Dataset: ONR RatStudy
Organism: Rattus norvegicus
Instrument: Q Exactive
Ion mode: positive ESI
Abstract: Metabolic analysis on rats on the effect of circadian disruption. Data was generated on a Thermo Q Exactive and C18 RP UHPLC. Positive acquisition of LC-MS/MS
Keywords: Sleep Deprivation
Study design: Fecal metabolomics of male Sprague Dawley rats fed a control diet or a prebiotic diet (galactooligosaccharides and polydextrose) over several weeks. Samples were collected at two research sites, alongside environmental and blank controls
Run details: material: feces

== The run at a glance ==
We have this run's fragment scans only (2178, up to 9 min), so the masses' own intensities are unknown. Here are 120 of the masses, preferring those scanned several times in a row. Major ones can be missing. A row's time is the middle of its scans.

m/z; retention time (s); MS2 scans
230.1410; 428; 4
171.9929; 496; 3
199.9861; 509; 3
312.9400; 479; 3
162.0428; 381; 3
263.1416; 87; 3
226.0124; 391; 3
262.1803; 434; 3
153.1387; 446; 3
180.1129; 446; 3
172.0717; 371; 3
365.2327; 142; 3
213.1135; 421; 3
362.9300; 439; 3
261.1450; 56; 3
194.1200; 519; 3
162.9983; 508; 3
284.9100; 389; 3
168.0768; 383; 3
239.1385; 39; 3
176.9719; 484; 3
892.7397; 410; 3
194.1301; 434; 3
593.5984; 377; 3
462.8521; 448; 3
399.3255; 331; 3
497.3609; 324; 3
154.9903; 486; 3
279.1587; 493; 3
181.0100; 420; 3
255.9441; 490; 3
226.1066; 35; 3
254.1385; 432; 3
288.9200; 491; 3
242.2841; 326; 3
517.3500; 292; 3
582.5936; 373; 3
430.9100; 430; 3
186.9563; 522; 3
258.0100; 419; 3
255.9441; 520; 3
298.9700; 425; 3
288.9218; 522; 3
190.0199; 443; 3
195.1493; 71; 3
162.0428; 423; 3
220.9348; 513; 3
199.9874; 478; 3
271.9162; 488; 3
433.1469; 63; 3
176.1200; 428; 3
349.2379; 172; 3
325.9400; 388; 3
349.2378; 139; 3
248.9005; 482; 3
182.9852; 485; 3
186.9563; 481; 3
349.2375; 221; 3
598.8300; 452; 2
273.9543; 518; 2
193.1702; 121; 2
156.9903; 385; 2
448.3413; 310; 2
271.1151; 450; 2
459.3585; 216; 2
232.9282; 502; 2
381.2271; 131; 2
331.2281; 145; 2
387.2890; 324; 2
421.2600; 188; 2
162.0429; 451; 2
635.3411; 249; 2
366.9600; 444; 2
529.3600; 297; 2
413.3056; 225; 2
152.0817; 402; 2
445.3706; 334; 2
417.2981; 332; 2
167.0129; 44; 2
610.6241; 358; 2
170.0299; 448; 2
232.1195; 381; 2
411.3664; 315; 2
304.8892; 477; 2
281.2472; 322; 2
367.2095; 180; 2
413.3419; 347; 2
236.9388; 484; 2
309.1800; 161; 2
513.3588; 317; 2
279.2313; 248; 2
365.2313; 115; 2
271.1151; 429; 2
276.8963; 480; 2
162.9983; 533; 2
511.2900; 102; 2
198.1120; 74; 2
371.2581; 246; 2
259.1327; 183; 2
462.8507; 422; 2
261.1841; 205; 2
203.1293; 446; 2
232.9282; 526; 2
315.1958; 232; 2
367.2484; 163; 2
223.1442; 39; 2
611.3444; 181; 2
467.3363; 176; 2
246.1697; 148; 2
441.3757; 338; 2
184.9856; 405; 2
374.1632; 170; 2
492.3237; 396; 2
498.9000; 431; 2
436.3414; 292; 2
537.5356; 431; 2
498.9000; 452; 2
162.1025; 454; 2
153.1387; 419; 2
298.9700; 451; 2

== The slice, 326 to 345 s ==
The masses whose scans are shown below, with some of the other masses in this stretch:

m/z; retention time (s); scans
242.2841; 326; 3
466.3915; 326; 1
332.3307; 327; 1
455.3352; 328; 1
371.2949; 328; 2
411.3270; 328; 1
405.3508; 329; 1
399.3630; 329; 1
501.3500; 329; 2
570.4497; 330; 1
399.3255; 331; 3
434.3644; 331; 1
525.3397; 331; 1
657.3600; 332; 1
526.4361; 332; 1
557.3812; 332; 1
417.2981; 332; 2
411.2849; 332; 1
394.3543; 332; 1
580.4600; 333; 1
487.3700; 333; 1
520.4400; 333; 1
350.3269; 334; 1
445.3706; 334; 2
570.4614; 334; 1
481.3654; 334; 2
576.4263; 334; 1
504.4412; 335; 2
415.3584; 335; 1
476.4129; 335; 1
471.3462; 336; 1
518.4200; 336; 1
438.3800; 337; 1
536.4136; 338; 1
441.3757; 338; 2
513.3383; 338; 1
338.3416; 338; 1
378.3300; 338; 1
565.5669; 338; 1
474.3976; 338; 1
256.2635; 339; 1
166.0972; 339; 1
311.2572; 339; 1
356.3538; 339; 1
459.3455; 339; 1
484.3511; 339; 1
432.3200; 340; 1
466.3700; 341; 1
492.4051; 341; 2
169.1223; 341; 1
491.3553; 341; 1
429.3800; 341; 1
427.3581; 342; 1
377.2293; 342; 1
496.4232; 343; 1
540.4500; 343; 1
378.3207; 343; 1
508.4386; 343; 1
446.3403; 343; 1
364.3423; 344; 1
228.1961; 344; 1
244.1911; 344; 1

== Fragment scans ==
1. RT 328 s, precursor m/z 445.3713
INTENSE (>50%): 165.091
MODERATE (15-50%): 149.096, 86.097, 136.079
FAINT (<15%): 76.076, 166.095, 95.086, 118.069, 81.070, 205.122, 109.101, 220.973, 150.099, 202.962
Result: Small ions: 109.101 C8H13+, 95.086 C7H11+, 86.097 C5H12N+, 81.070 C6H9+, 76.076 C3H10NO+.

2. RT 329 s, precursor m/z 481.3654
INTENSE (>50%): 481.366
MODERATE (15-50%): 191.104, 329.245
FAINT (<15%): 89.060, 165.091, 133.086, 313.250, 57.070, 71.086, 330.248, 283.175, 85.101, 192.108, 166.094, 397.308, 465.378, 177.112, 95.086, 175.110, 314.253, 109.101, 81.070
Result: C30H50NaO3+; most likely C30H50O3 as [M+Na]+. No structure assigned. (p = 0.78).
Assigned peaks: 57.070 C4H9+ | 71.086 C5H11+ | 81.070 C6H9+ | 85.101 C6H13+ | 95.086 C7H11+ | 109.101 C8H13+ | 165.091 C10H13O2+ | 175.110 C10H16NaO+ | 191.104 C10H16NaO2+ | 313.250 C20H34NaO+ | 329.245 C20H34NaO2+ | 481.366 C30H50NaO3+ (precursor)

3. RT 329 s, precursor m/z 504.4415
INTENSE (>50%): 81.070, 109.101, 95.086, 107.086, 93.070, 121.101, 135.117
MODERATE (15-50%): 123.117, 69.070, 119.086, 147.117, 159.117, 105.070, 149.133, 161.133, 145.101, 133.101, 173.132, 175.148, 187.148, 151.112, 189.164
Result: C32H58NO3+; most likely C32H54O3 as [M+NH4]+. No structure assigned. (p = 0.80).
Assigned peaks: 69.070 C5H9+ | 81.070 C6H9+ | 93.070 C7H9+ | 95.086 C7H11+ | 105.070 C8H9+ | 107.086 C8H11+ | 109.101 C8H13+ | 119.086 C9H11+ | 123.117 C9H15+ | 133.101 C10H13+ | 135.117 C10H15+ | 145.101 C11H13+ | 147.117 C11H15+ | 149.133 C11H17+ | 151.112 C10H15O+ | 159.117 C12H15+ | 161.133 C12H17+ | 173.132 C13H17+ | 175.148 C13H19+ | 187.148 C14H19+ | 189.164 C14H21+

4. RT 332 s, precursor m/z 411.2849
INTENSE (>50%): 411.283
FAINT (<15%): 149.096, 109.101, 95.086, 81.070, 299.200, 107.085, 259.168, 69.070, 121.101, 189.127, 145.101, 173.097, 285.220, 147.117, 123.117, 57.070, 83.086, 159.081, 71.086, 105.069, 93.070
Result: Formula only (level 4): C22H38N2O5, [M+H]+.
Assigned peaks: 57.070 C4H9+ | 69.070 C5H9+ | 71.086 C5H11+ | 81.070 C6H9+ | 83.086 C6H11+ | 93.070 C7H9+ | 95.086 C7H11+ | 105.069 C8H9+ | 107.085 C8H11+ | 109.101 C8H13+ | 123.117 C9H15+ | 145.101 C11H13+ | 147.117 C11H15+ | 149.096 C10H13O+ | 159.081 C11H11O+ | 173.097 C12H13O+ | 189.127 C13H17O+ | 285.220 C20H29O+ | 299.200 C20H27O2+ | 411.283 C22H39N2O5+ (precursor)

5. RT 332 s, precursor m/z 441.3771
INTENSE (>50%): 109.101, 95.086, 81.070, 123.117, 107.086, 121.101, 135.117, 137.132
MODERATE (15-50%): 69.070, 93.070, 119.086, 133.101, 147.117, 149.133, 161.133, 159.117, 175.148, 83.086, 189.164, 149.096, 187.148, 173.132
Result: Ranked ion formulas (unconfirmed): C24H49N4O3+ 0.53. If right, neutral C24H48N4O3, [M+H]+. Under C24H49N4O3+: assigned product ions: 189.164 C14H21+, 187.148 C14H19+, 175.148 C13H19+, 173.132 C13H17+, 161.133 C12H17+, 159.117 C12H15+, 149.133 C11H17+, 149.096 C10H13O+, 147.117 C11H15+, 137.132 C10H17+, 135.117 C10H15+, 133.101 C10H13+, 123.117 C9H15+, 119.086 C9H11+, 109.101 C8H13+, 107.086 C8H11+, 95.086 C7H11+, 93.070 C7H9+, 83.086 C6H11+, 81.070 C6H9+, 69.070 C5H9+.

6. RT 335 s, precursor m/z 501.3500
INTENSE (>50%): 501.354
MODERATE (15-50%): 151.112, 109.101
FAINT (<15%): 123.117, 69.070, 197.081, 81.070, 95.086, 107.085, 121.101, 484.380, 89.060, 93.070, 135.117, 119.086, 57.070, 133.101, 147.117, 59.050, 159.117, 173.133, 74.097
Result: Small ions: 173.133 C13H17+, 159.117 C12H15+, 147.117 C11H15+, 135.117 C10H15+, 133.101 C10H13+, 123.117 C9H15+, 119.086 C9H11+, 109.101 C8H13+, 107.085 C8H11+, 95.086 C7H11+, 93.070 C7H9+, 89.060 C4H9O2+, 81.070 C6H9+, 74.097 C4H12N+, 69.070 C5H9+, 59.050 C3H7O+, 57.070 C4H9+.

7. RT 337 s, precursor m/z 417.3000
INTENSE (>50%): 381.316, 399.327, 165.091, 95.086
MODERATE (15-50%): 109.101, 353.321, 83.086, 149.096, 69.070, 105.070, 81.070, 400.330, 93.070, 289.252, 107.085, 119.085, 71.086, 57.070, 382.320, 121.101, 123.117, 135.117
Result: Ion formula C26H41O4+; adduct and structure open. A better scan would help confirm this. (p = 0.97).
Assigned peaks: 57.070 C4H9+ | 69.070 C5H9+ | 71.086 C5H11+ | 81.070 C6H9+ | 83.086 C6H11+ | 93.070 C7H9+ | 95.086 C7H11+ | 105.070 C8H9+ | 107.085 C8H11+ | 109.101 C8H13+ | 119.085 C9H11+ | 123.117 C9H15+ | 135.117 C10H15+ | 149.096 C10H13O+ | 165.091 C10H13O2+ | 289.252 C20H33O+

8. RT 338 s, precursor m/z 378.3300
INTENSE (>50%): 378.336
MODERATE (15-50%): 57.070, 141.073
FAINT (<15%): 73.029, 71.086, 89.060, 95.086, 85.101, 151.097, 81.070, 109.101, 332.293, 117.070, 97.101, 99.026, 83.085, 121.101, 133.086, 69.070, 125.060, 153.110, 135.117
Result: Small ions: 135.117 C10H15+, 117.070 C9H9+, 109.101 C8H13+, 97.101 C7H13+, 95.086 C7H11+, 89.060 C4H9O2+, 85.101 C6H13+, 83.085 C6H11+, 81.070 C6H9+, 73.029 C3H5O2+, 71.086 C5H11+, 69.070 C5H9+, 57.070 C4H9+.

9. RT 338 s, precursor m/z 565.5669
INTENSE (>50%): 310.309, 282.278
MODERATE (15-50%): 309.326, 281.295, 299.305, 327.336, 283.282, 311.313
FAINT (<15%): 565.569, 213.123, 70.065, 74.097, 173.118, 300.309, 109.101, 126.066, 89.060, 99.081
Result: [M+H]+ of C36H72N2O2; probably N-[2-(hexadecanoylamino)ethyl]octadecanamide, CCCCCCCCCCCCCCCCCC(=O)NCCNC(=O)CCCCCCCCCCCCCCC or a near isomer. (p = 0.72).
Assigned peaks: 70.065 C4H8N+ | 74.097 C4H12N+ | 99.081 C6H11O+ | 109.101 C8H13+ | 281.295 C18H37N2+ | 282.278 C18H36NO+ | 299.305 C18H39N2O+ | 309.326 C20H41N2+ | 310.309 C20H40NO+ | 327.336 C20H43N2O+ | 565.569 C36H73N2O2+ (precursor)

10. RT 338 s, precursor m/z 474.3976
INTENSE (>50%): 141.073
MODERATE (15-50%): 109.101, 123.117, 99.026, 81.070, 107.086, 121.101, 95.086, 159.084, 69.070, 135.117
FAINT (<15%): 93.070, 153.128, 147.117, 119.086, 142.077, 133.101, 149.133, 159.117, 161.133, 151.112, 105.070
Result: Ion formula probably C30H52NO3+. A better scan would help confirm this. (p = 0.59).
Assigned peaks: 69.070 C5H9+ | 81.070 C6H9+ | 93.070 C7H9+ | 95.086 C7H11+ | 105.070 C8H9+ | 107.086 C8H11+ | 109.101 C8H13+ | 119.086 C9H11+ | 123.117 C9H15+ | 133.101 C10H13+ | 135.117 C10H15+ | 147.117 C11H15+ | 149.133 C11H17+ | 151.112 C10H15O+ | 153.128 C10H17O+ | 159.117 C12H15+ | 161.133 C12H17+
Chance of each structure for C30H48O3 [M+NH4]+: Bryonolic acid, CC1(C(=O)O)CCC2(C)CCC3(C)C4=C(CCC3(C)C2C1)C1(C)CCC(O)C(C)(C)C1CC4 0.10 | Trametenolic acid, CC(C)=CCCC(C(=O)O)C1CCC2(C)C3=C(CCC12C)C1(C)CCC(O)C(C)(C)C1CC3 0.04 | not listed 0.86

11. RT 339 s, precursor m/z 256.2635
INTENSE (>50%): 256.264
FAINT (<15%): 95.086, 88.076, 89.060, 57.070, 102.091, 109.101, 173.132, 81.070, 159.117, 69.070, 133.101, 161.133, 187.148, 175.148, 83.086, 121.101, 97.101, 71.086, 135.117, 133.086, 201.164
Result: Tentatively Palmitamide, CCCCCCCCCCCCCCCC(N)=O or a related isomer (C16H33NO, [M+H]+). (p = 0.57).
Assigned peaks: 57.070 C4H9+ | 69.070 C5H9+ | 71.086 C5H11+ | 81.070 C6H9+ | 83.086 C6H11+ | 88.076 C4H10NO+ | 95.086 C7H11+ | 97.101 C7H13+ | 102.091 C5H12NO+ | 109.101 C8H13+ | 135.117 C10H15+ | 256.264 C16H34NO+ (precursor)

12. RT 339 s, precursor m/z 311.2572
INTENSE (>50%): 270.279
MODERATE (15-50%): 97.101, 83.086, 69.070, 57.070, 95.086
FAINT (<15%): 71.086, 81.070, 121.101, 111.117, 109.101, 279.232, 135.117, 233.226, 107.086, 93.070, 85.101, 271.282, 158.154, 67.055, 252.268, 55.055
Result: Ion formula C19H35O3+; adduct and structure open. (p = 1.00).
Assigned peaks: 55.055 C4H7+ | 57.070 C4H9+ | 67.055 C5H7+ | 69.070 C5H9+ | 71.086 C5H11+ | 81.070 C6H9+ | 83.086 C6H11+ | 85.101 C6H13+ | 93.070 C7H9+ | 95.086 C7H11+ | 97.101 C7H13+ | 107.086 C8H11+ | 109.101 C8H13+ | 111.117 C8H15+ | 135.117 C10H15+ | 233.226 C17H29+ loss of C2H6O3 | 279.232 C18H31O2+ loss of CH4O

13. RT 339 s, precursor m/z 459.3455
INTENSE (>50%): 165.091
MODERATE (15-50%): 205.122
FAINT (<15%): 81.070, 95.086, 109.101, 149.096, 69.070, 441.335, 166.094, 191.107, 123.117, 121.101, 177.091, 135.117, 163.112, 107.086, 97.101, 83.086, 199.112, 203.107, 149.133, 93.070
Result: C29H47O4+; most likely C29H46O4 as [M+H]+. No structure assigned. (p = 0.72). Likely class: Prenol lipids.
Assigned peaks: 69.070 C5H9+ | 81.070 C6H9+ | 83.086 C6H11+ | 93.070 C7H9+ | 95.086 C7H11+ | 97.101 C7H13+ | 107.086 C8H11+ | 109.101 C8H13+ | 123.117 C9H15+ | 135.117 C10H15+ | 149.096 C10H13O+ | 149.133 C11H17+ | 163.112 C11H15O+ | 165.091 C10H13O2+ | 177.091 C11H13O2+ | 191.107 C12H15O2+ | 199.112 C14H15O+ | 203.107 C13H15O2+ | 205.122 C13H17O2+ | 441.335 C29H45O3+ loss of H2O
Chance of each structure for C29H46O4 [M+H]+: CC(=CCCC(C)CCCC(C)CCCC1(C)CCc2c(C)c(O)c(C)c(C)c2O1)C(=O)O (in silico) 0.14 | Cc1c(C)c2c(c(C=O)c1O)CCC(C)(C(=O)CCC(C)CCCC(C)CCCC(C)C)O2 0.10 | not listed 0.76

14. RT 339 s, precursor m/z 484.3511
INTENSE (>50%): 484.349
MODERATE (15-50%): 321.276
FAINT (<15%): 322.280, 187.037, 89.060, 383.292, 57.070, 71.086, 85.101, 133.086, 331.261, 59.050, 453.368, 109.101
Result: Small ions: 89.060 C4H9O2+, 85.101 C6H13+, 71.086 C5H11+, 59.050 C3H7O+, 57.070 C4H9+.

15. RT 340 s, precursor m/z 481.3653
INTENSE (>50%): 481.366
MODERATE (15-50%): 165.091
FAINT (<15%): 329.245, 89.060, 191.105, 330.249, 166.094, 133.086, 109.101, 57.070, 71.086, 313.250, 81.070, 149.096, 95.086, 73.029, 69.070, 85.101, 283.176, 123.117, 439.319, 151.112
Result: C30H50NaO3+; most likely C30H50O3 as [M+Na]+. No structure assigned. (p = 0.71).
Assigned peaks: 57.070 C4H9+ | 69.070 C5H9+ | 71.086 C5H11+ | 73.029 C3H5O2+ | 81.070 C6H9+ | 85.101 C6H13+ | 95.086 C7H11+ | 109.101 C8H13+ | 123.117 C9H15+ | 149.096 C10H13O+ | 151.112 C10H15O+ | 165.091 C10H13O2+ | 191.105 C10H16NaO2+ | 313.250 C20H34NaO+ | 329.245 C20H34NaO2+ | 439.319 C27H44NaO3+ loss of C3H6 | 481.366 C30H50NaO3+ (precursor)

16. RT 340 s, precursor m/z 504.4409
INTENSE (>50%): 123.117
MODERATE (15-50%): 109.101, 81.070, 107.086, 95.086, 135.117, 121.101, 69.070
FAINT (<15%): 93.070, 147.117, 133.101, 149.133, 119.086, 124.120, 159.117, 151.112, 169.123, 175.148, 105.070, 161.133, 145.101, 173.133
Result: C32H58NO3+; most likely C32H54O3 as [M+NH4]+. No structure assigned. (p = 0.81).
Assigned peaks: 69.070 C5H9+ | 81.070 C6H9+ | 93.070 C7H9+ | 95.086 C7H11+ | 105.070 C8H9+ | 107.086 C8H11+ | 109.101 C8H13+ | 119.086 C9H11+ | 123.117 C9H15+ | 133.101 C10H13+ | 135.117 C10H15+ | 145.101 C11H13+ | 147.117 C11H15+ | 149.133 C11H17+ | 151.112 C10H15O+ | 159.117 C12H15+ | 161.133 C12H17+ | 169.123 C10H17O2+ | 173.133 C13H17+ | 175.148 C13H19+

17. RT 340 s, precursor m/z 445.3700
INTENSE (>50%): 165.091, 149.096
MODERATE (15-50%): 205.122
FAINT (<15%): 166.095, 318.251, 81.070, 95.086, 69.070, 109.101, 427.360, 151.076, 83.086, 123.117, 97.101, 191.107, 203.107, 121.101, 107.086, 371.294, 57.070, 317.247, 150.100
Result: C29H49O3+; most likely C29H48O3 as [M+H]+. No structure assigned. (p = 0.78). Likely class: Prenol lipids.
Assigned peaks: 57.070 C4H9+ | 69.070 C5H9+ | 81.070 C6H9+ | 83.086 C6H11+ | 95.086 C7H11+ | 97.101 C7H13+ | 107.086 C8H11+ | 109.101 C8H13+ | 123.117 C9H15+ | 149.096 C10H13O+ | 151.076 C9H11O2+ | 165.091 C10H13O2+ | 191.107 C12H15O2+ | 203.107 C13H15O2+ | 205.122 C13H17O2+ | 317.247 C21H33O2+ | 371.294 C25H39O2+ loss of C4H10O | 427.360 C29H47O2+ loss of H2O
Chance of each structure for C29H48O3 [M+H]+: Cc1c(C)c2c(c(C)c1O)CC(=O)C(C)(CCCC(C)CCCC(C)CCCC(C)C)O2 0.06 | Cc1c(C)c2c(c(C)c1O)CCC(C)(CCCC(C)CCCC(C)CCCC(C)C=O)O2 (in silico) 0.03 | Cc1c(C)c2c(c(C)c1O)CCC(C)(C(=O)CCC(C)CCCC(C)CCCC(C)C)O2 (in silico) 0.03 | not listed 0.88

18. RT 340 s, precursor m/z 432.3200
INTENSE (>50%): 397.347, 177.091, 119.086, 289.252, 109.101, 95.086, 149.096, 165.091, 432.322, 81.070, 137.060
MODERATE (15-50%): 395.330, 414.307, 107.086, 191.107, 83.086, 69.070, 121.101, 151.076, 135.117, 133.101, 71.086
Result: Ion formula probably C27H43O4+. The selected precursor is its M+1 isotope peak. (p = 0.79)

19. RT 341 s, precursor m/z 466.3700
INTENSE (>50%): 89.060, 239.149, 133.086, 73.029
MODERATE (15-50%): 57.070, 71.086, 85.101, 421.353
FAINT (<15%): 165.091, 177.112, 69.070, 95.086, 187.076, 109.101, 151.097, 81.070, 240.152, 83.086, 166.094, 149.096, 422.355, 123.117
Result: Ion formula probably C24H52NO7+. A better scan would help confirm this. (p = 0.72).
Assigned peaks: 57.070 C4H9+ | 69.070 C5H9+ | 71.086 C5H11+ | 73.029 C3H5O2+ | 81.070 C6H9+ | 83.086 C6H11+ | 85.101 C6H13+ | 95.086 C7H11+ | 109.101 C8H13+ | 123.117 C9H15+ | 149.096 C10H13O+ | 151.097 C6H15O4+ | 165.091 C10H13O2+ | 239.149 C10H23O6+ | 421.353 C23H49O6+ loss of CH3NO
Chance of each structure for C24H48O7 [M+NH4]+: CCCCCCCCCCCCCC(=O)OCCOCCOCCOCCOCCO 0.04 | CCCCCCCCCCCCCOCCOCCOCCOCCOCCOC=O (in silico) 0.04 | CCCCCCCCCCCCOCCOCCOCCOCCOCCOC(C)=O 0.03 | not listed 0.89

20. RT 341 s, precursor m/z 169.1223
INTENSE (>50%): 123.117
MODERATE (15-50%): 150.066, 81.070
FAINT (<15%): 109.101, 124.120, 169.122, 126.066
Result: C10H17O2+; most likely C10H16O2 as [M+H]+. No structure assigned. (p = 0.95).
Assigned peaks: 81.070 C6H9+ loss of C4H8O2 | 109.101 C8H13+ loss of C2H4O2 | 123.117 C9H15+ loss of CH2O2 | 169.122 C10H17O2+ (precursor)
Chance of each structure for C10H16O2 [M+H]+: Geranic acid, CC(C)=CCCC(C)=CC(=O)O 0.37 | CC1COC(=O)C2C(C)CCC12 0.11 | Chrysanthemic acid, CC(C)=CC1C(C(=O)O)C1(C)C 0.08 | 2-tert-butyl-4-methyl-2,3-dihydropyran-6-one, CC1=CC(=O)OC(C(C)(C)C)C1 0.04 | 6,6-dimethyl-3-propan-2-ylideneoxan-2-one, CC(C)=C1CCC(C)(C)OC1=O 0.03 | not listed 0.37

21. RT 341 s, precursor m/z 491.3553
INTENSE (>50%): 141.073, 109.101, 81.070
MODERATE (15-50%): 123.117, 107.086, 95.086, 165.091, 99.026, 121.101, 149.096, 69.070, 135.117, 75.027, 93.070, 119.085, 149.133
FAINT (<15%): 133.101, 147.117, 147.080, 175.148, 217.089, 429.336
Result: Ranked ion formulas (unconfirmed): C30H51O3S+ 0.26. Small ions: 149.133 C11H17+, 147.117 C11H15+, 135.117 C10H15+, 133.101 C10H13+, 123.117 C9H15+, 119.085 C9H11+, 109.101 C8H13+, 107.086 C8H11+, 95.086 C7H11+, 93.070 C7H9+, 81.070 C6H9+, 69.070 C5H9+.

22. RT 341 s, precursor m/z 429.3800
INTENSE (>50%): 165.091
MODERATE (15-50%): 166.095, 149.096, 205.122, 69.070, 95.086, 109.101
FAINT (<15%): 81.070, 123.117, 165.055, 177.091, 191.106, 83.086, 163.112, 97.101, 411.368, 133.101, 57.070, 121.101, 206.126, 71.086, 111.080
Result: Ranked ion formulas (unconfirmed): C23H49N4O3+ 0.23. Small ions: 133.101 C10H13+, 123.117 C9H15+, 109.101 C8H13+, 97.101 C7H13+, 95.086 C7H11+, 83.086 C6H11+, 81.070 C6H9+, 69.070 C5H9+, 57.070 C4H9+.

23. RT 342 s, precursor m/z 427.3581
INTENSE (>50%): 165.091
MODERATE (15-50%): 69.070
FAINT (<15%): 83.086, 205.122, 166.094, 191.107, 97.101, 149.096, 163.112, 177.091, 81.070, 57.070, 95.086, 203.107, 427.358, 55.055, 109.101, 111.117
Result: C29H47O2+; most likely C29H46O2 as [M+H]+. No structure assigned. (p = 0.84). Likely class: Prenol lipids.
Assigned peaks: 55.055 C4H7+ | 57.070 C4H9+ | 69.070 C5H9+ | 81.070 C6H9+ | 83.086 C6H11+ | 95.086 C7H11+ | 97.101 C7H13+ | 109.101 C8H13+ | 111.117 C8H15+ | 149.096 C10H13O+ | 163.112 C11H15O+ | 165.091 C10H13O2+ | 177.091 C11H13O2+ | 191.107 C12H15O2+ | 203.107 C13H15O2+ | 205.122 C13H17O2+ | 427.358 C29H47O2+ (precursor)
Chance of each structure for C29H46O2 [M+H]+: CC(C)=CCCC(C)=CCCC(C)CCCC1(C)CCc2c(C)c(O)c(C)c(C)c2O1 0.49 | not listed 0.51

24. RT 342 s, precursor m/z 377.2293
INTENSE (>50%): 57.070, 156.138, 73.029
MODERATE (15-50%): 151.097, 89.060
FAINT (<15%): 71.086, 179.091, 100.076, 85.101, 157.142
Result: Ranked ion formulas (unconfirmed): C17H33N2O7+ 0.24. Small ions: 89.060 C4H9O2+, 85.101 C6H13+, 73.029 C3H5O2+, 71.086 C5H11+, 57.070 C4H9+.

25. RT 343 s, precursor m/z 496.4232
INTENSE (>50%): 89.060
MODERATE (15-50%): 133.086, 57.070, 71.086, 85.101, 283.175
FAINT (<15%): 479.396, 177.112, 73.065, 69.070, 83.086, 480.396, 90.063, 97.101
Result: Tentatively 3,6,9,12,15,18-Hexaoxadotriacontan-1-ol, CCCCCCCCCCCCCCOCCOCCOCCOCCOCCOCCO or a related isomer (C26H54O7, [M+NH4]+). (p = 0.58). Likely class: Organooxygen compounds.
Assigned peaks: 57.070 C4H9+ | 69.070 C5H9+ | 71.086 C5H11+ | 73.065 C4H9O+ | 83.086 C6H11+ | 85.101 C6H13+ | 97.101 C7H13+ | 283.175 C12H27O7+ | 479.396 C26H55O7+ loss of NH3

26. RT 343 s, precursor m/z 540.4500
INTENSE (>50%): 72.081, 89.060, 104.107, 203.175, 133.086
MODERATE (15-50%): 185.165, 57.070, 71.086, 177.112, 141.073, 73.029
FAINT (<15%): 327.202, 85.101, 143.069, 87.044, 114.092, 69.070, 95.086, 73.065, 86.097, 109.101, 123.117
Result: Ion formula probably C28H62NO8+. A better scan would help confirm this. (p = 0.68).
Assigned peaks: 57.070 C4H9+ | 69.070 C5H9+ | 71.086 C5H11+ | 73.029 C3H5O2+ | 73.065 C4H9O+ | 85.101 C6H13+ | 87.044 C4H7O2+ | 95.086 C7H11+ | 109.101 C8H13+ | 123.117 C9H15+ | 143.069 C7H11O3+ | 327.202 C14H31O8+

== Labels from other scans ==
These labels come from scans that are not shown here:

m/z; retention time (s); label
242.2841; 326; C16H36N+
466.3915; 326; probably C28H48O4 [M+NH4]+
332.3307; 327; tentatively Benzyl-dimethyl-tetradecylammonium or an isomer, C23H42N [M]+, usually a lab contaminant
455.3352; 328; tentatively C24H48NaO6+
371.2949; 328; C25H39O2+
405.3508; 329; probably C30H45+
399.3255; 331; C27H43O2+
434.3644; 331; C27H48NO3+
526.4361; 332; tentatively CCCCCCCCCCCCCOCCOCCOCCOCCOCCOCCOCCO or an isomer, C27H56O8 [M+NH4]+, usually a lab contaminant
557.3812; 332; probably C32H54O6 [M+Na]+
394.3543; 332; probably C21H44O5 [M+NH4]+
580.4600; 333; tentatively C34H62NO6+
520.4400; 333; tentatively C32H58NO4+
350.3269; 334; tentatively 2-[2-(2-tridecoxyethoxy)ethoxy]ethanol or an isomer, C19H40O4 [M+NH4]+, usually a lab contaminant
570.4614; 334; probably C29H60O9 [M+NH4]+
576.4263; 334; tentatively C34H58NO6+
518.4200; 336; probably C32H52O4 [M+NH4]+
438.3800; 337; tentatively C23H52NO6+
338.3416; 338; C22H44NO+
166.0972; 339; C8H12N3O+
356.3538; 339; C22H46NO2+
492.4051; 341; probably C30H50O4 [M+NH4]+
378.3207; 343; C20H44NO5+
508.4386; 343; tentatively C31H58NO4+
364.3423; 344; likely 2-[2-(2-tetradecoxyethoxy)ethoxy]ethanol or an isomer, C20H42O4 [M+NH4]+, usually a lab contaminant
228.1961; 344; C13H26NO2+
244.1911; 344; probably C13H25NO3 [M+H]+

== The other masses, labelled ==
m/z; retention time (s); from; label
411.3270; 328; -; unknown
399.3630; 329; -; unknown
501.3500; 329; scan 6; unknown
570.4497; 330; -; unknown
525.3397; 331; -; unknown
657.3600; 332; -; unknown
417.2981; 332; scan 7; probably C26H41O4+
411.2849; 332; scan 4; probably C22H38N2O5 [M+H]+
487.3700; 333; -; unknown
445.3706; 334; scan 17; probably C29H48O3 [M+H]+
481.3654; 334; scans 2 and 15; probably C30H50O3 [M+Na]+
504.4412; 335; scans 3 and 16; probably C32H54O3 [M+NH4]+
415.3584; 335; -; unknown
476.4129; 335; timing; probably [M+NH4]+ of the molecule that gives 481.3654 (C30H50O3)
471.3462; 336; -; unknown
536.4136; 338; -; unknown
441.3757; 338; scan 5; unknown
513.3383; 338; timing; probably [M+K]+ of the molecule that gives 492.4051 (C30H50O4)
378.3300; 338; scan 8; unknown
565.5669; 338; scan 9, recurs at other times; likely N-[2-(hexadecanoylamino)ethyl]octadecanamide or an isomer, C36H72N2O2 [M+H]+, usually a lab contaminant (perhaps background, or a peak's tail)
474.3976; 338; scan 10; tentatively C30H52NO3+
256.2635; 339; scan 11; tentatively Palmitamide or an isomer, C16H33NO [M+H]+, usually a lab contaminant
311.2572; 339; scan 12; C19H35O3+
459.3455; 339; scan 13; probably C29H46O4 [M+H]+
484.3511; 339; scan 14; unknown
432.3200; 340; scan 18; perhaps an isotope peak of C27H43O4+
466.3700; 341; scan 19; tentatively C24H52NO7+
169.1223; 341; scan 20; probably C10H16O2 [M+H]+
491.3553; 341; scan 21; unknown
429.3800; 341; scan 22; unknown
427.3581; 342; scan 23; probably C29H46O2 [M+H]+
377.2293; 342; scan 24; unknown
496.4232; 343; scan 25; tentatively 3,6,9,12,15,18-Hexaoxadotriacontan-1-ol or an isomer, C26H54O7 [M+NH4]+, usually a lab contaminant
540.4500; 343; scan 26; tentatively C28H62NO8+
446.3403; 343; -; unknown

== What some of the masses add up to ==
- At 334 s, 2 masses probably come from one molecule, C30H50O3: 481.3654 [M+Na]+ and 476.4129 [M+NH4]+.
- At 341 s, 2 masses probably come from one molecule, C30H50O4: 492.4051 [M+NH4]+ and 513.3383 [M+K]+.